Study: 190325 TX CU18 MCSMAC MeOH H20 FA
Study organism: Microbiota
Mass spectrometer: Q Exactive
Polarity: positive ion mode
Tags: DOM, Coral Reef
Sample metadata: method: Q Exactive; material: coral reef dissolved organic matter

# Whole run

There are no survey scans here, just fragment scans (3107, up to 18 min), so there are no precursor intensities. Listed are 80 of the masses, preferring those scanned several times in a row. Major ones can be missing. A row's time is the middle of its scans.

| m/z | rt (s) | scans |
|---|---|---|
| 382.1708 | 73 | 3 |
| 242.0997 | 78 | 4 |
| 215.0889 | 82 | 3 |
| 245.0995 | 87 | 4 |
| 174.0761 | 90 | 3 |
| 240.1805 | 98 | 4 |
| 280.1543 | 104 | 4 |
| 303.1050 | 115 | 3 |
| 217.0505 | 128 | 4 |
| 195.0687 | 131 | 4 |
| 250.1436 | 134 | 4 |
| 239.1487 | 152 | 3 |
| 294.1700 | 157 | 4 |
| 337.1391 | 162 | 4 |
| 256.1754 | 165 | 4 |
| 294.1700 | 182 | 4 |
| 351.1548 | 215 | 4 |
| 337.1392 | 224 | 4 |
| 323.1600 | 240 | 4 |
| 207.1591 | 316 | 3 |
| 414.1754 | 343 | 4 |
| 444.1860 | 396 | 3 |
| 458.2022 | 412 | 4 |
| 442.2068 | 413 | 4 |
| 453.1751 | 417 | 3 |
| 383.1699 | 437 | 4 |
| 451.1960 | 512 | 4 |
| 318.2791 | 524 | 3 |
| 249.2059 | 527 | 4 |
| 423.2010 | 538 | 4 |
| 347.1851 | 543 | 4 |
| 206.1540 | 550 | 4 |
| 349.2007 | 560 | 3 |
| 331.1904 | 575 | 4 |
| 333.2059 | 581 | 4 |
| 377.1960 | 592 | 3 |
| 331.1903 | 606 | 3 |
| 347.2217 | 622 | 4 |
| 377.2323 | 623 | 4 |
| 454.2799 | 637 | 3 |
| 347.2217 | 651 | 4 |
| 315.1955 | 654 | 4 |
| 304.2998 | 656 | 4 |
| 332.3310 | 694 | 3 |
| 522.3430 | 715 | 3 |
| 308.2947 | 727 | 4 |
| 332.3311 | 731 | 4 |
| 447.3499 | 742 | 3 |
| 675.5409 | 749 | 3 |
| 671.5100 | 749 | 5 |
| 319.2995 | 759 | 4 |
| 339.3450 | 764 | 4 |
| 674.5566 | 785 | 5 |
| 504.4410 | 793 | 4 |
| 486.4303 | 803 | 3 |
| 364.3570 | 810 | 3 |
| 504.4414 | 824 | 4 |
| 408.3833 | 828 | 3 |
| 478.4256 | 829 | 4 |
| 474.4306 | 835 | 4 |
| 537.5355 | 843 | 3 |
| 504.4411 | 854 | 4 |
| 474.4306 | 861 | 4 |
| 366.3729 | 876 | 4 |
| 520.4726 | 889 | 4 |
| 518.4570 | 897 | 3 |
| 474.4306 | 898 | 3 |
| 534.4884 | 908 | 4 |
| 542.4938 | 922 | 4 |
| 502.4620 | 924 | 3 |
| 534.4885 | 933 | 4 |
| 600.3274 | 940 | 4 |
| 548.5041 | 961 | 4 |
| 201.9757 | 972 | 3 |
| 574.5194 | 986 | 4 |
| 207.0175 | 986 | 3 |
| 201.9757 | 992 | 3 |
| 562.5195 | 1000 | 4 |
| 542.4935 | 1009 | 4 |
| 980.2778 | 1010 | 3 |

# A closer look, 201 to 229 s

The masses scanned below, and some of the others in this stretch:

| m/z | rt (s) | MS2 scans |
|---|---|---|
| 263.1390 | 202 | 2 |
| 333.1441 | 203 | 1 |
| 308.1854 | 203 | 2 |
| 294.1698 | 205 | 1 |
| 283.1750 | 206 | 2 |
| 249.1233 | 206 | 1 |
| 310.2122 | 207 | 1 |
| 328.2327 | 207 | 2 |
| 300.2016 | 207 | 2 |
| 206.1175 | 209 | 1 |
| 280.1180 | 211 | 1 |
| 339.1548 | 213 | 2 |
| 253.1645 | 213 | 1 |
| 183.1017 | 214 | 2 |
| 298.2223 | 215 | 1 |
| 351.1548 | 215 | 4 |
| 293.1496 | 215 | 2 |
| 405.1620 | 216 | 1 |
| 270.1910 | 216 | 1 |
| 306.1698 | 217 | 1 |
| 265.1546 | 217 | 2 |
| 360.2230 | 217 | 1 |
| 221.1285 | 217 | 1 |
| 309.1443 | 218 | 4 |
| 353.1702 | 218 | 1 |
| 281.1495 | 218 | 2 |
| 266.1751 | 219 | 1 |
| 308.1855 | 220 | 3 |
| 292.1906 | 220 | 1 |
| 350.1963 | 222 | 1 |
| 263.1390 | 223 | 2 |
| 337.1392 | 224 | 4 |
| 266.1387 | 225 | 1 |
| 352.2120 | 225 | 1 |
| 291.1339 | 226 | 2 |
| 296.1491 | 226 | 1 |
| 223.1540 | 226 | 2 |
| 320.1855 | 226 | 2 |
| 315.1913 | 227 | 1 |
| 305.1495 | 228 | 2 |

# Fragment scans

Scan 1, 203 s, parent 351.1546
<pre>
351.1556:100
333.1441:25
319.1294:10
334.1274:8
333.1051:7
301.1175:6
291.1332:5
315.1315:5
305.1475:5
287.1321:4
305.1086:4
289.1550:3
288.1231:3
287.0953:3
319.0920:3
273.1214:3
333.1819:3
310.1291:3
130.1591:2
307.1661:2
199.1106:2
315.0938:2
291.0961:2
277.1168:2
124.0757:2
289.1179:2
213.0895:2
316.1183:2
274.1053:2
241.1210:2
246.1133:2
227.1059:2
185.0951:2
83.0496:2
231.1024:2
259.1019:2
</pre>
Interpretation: Ion formula probably C17H23N2O6+.

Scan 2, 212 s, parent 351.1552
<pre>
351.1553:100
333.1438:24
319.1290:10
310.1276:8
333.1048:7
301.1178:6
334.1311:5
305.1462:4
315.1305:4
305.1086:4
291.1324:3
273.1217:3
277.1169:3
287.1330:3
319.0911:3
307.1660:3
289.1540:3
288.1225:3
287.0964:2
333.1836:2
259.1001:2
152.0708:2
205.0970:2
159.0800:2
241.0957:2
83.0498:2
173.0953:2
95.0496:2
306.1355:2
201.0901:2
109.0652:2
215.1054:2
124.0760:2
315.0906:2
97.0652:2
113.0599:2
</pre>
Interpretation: Ion formula probably C17H23N2O6+.

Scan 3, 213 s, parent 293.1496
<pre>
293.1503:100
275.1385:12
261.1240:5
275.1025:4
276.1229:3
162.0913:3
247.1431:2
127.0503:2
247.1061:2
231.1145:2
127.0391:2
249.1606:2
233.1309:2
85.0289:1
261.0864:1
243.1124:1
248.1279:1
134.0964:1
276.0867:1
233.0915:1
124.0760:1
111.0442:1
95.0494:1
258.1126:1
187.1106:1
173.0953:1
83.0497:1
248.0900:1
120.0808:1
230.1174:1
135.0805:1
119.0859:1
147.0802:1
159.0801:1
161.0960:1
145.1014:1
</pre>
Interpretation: The ion is C15H21N2O4+. May be an in-source fragment.

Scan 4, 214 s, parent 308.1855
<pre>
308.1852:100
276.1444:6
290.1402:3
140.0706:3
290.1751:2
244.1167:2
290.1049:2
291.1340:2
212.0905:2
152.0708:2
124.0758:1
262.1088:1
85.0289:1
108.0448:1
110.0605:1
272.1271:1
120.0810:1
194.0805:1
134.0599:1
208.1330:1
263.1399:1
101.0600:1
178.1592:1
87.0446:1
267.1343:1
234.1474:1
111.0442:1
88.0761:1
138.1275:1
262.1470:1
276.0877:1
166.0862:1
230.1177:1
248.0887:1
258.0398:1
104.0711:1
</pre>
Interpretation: Ion formula probably C17H26NO4+. This spectrum alone may not be enough to confirm it.

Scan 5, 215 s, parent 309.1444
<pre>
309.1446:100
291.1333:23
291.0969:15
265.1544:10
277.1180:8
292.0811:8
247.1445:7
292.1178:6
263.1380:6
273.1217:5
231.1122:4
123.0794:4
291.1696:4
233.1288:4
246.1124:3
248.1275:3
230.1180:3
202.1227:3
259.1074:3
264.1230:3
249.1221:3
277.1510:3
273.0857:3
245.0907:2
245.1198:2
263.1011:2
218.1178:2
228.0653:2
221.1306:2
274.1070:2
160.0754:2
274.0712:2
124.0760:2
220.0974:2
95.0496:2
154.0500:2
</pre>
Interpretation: Ion formula probably C15H21N2O5+.

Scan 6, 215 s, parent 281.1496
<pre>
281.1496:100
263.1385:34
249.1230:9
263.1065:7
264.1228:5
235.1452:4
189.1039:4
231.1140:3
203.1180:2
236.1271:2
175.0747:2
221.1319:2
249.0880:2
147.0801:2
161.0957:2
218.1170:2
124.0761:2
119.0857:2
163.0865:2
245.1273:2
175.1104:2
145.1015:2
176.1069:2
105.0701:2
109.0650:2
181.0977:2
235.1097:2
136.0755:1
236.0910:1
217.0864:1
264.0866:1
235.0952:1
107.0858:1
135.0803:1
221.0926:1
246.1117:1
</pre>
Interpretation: The ion is C14H21N2O4+.

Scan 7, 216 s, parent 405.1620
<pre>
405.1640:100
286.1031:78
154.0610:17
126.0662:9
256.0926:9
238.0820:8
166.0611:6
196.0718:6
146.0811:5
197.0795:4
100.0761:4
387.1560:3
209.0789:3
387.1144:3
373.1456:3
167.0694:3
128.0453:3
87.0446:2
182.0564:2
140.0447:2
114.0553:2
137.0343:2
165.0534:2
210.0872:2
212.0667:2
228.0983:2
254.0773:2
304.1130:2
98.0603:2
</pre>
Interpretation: Fragments with one fitting formula: 166.0611 C7H8N3O2+, 154.0610 C6H8N3O2+, 146.0811 C6H12NO3+, 126.0662 C5H8N3O+, 100.0761 C5H10NO+.

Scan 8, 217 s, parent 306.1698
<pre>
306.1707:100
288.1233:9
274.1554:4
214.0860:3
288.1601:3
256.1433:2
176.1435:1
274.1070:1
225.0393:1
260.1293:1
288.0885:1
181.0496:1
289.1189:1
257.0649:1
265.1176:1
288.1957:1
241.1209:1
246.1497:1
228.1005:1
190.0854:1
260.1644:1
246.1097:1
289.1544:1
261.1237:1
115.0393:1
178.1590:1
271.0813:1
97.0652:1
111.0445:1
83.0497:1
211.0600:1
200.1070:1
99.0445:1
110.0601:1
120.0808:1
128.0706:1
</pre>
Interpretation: Ion formula probably C17H24NO4+.

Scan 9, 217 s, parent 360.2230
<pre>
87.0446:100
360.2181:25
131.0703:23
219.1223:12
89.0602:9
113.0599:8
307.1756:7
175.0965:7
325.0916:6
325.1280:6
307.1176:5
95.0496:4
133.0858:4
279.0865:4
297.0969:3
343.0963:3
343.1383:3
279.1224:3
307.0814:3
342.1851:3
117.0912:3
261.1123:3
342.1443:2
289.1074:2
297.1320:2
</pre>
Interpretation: Fragments with one fitting formula: 131.0703 C6H11O3+, 113.0599 C6H9O2+, 89.0602 C4H9O2+, 87.0446 C4H7O2+.

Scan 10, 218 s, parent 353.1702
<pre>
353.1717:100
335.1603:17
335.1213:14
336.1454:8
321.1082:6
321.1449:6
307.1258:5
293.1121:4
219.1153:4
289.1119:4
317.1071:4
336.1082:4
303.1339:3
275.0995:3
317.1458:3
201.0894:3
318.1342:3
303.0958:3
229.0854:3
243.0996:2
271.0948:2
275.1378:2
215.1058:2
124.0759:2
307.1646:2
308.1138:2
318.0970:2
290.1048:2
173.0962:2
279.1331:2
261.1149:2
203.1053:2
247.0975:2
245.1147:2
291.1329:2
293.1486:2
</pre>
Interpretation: Neutral losses: NH3 to 336.1454, H2O to 335.1603, CH4O to 321.1449, H2O + NH3 to 318.1342. Fragments with one fitting formula: 124.0759 C7H10NO+.

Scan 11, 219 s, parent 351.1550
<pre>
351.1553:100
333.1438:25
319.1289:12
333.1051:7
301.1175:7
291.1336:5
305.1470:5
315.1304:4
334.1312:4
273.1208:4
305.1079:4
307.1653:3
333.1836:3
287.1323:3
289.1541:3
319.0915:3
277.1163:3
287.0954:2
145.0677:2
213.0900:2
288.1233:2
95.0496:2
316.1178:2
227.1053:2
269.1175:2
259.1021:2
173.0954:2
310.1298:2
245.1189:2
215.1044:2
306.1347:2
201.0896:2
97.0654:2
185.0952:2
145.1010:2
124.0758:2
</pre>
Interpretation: Ion formula probably C17H23N2O6+.

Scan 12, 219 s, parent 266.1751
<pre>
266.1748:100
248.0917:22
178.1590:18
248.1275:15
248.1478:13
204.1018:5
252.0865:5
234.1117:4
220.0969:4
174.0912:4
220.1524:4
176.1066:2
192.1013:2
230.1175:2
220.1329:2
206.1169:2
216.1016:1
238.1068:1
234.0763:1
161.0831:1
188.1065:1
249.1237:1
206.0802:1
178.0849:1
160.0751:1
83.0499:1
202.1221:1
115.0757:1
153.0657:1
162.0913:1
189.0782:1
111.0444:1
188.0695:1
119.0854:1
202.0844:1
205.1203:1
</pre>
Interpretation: Ion formula probably C15H24NO3+.

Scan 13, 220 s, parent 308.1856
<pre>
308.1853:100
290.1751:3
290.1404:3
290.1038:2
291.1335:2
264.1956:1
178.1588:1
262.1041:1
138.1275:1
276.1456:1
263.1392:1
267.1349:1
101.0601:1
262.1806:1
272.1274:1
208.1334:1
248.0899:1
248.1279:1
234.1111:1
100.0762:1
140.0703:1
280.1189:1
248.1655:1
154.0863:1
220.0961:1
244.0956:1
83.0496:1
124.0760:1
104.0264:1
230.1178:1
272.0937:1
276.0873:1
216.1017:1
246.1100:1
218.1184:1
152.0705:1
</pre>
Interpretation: Ion formula probably C17H26NO4+. This spectrum alone may not be enough to confirm it.

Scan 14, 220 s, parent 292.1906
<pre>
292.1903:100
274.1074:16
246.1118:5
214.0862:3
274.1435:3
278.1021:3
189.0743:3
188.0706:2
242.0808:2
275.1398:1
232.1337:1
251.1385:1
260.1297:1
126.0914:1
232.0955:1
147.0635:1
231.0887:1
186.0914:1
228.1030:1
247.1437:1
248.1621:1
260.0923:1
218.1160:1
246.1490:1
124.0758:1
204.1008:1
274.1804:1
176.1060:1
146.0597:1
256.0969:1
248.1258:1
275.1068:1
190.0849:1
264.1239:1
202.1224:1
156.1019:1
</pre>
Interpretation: Ion formula probably C17H26NO3+. This spectrum alone may not be enough to confirm it.

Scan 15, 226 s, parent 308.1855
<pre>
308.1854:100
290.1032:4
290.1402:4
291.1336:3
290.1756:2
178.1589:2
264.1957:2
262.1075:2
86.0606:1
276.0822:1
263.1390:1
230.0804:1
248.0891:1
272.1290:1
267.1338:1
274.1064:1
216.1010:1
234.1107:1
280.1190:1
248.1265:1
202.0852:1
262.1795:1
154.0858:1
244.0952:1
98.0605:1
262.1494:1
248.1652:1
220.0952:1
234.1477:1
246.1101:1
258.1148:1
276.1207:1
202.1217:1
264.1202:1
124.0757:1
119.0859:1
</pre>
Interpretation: Ion formula probably C17H26NO4+. This spectrum alone may not be enough to confirm it.

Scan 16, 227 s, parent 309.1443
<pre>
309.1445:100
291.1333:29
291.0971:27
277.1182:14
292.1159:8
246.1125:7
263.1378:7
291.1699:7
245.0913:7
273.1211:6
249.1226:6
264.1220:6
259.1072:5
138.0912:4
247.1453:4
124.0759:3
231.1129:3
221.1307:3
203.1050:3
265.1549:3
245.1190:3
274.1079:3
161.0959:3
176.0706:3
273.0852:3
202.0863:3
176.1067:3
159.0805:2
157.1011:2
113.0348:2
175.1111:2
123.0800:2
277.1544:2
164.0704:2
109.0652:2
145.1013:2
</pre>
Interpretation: The ion is C15H21N2O5+.

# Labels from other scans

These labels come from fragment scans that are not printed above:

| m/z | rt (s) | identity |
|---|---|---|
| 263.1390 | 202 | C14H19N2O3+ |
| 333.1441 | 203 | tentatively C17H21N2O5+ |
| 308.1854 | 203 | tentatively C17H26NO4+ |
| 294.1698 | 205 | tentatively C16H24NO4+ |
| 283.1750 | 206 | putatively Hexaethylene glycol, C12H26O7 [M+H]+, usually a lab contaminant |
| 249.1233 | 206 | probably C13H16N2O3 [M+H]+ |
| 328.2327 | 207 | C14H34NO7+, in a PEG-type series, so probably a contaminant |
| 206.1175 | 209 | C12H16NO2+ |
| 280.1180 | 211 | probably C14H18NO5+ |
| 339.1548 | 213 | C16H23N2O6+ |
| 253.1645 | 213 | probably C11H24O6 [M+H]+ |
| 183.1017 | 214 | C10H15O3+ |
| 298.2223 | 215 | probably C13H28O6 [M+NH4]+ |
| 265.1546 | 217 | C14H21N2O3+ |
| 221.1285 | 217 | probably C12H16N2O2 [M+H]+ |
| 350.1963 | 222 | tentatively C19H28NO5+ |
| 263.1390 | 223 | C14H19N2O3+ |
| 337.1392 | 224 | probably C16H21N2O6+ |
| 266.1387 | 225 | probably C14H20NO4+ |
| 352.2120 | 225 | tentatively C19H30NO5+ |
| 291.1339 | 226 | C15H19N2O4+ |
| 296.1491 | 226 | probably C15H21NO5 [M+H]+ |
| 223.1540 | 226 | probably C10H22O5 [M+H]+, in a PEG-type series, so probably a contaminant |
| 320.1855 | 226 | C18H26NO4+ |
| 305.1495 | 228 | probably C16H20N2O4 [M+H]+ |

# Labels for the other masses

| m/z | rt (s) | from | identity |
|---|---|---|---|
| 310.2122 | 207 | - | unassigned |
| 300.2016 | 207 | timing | probably [M+NH4]+ of the molecule that gives 283.1750 (putatively Hexaethylene glycol), usually a lab contaminant |
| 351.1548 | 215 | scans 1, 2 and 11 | tentatively C17H23N2O6+ |
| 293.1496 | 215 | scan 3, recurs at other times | probably C15H21N2O4+ (perhaps background, or a peak's tail) |
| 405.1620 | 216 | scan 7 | unassigned |
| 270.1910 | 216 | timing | probably [M+NH4]+ of the molecule that gives 253.1645 (C11H24O6) |
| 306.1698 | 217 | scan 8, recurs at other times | tentatively C17H24NO4+ (perhaps background, or a peak's tail) |
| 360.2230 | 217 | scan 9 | unassigned |
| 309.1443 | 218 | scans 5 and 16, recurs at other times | tentatively C15H21N2O5+ (perhaps background, or a peak's tail) |
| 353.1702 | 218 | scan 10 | unassigned |
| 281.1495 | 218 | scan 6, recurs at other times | probably C14H21N2O4+ (perhaps background, or a peak's tail) |
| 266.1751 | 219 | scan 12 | tentatively C15H24NO3+ |
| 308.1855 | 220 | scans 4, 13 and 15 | tentatively C17H26NO4+ |
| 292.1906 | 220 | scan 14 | tentatively C17H26NO3+ |
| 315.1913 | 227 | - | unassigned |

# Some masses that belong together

- At 206 s, 2 masses probably come from one molecule, putatively Hexaethylene glycol (C12H26O7), usually a lab contaminant: 283.1750 [M+H]+ and 300.2016 [M+NH4]+.
- At 213 s, 2 masses probably come from one molecule, C11H24O6: 253.1645 [M+H]+ and 270.1910 [M+NH4]+.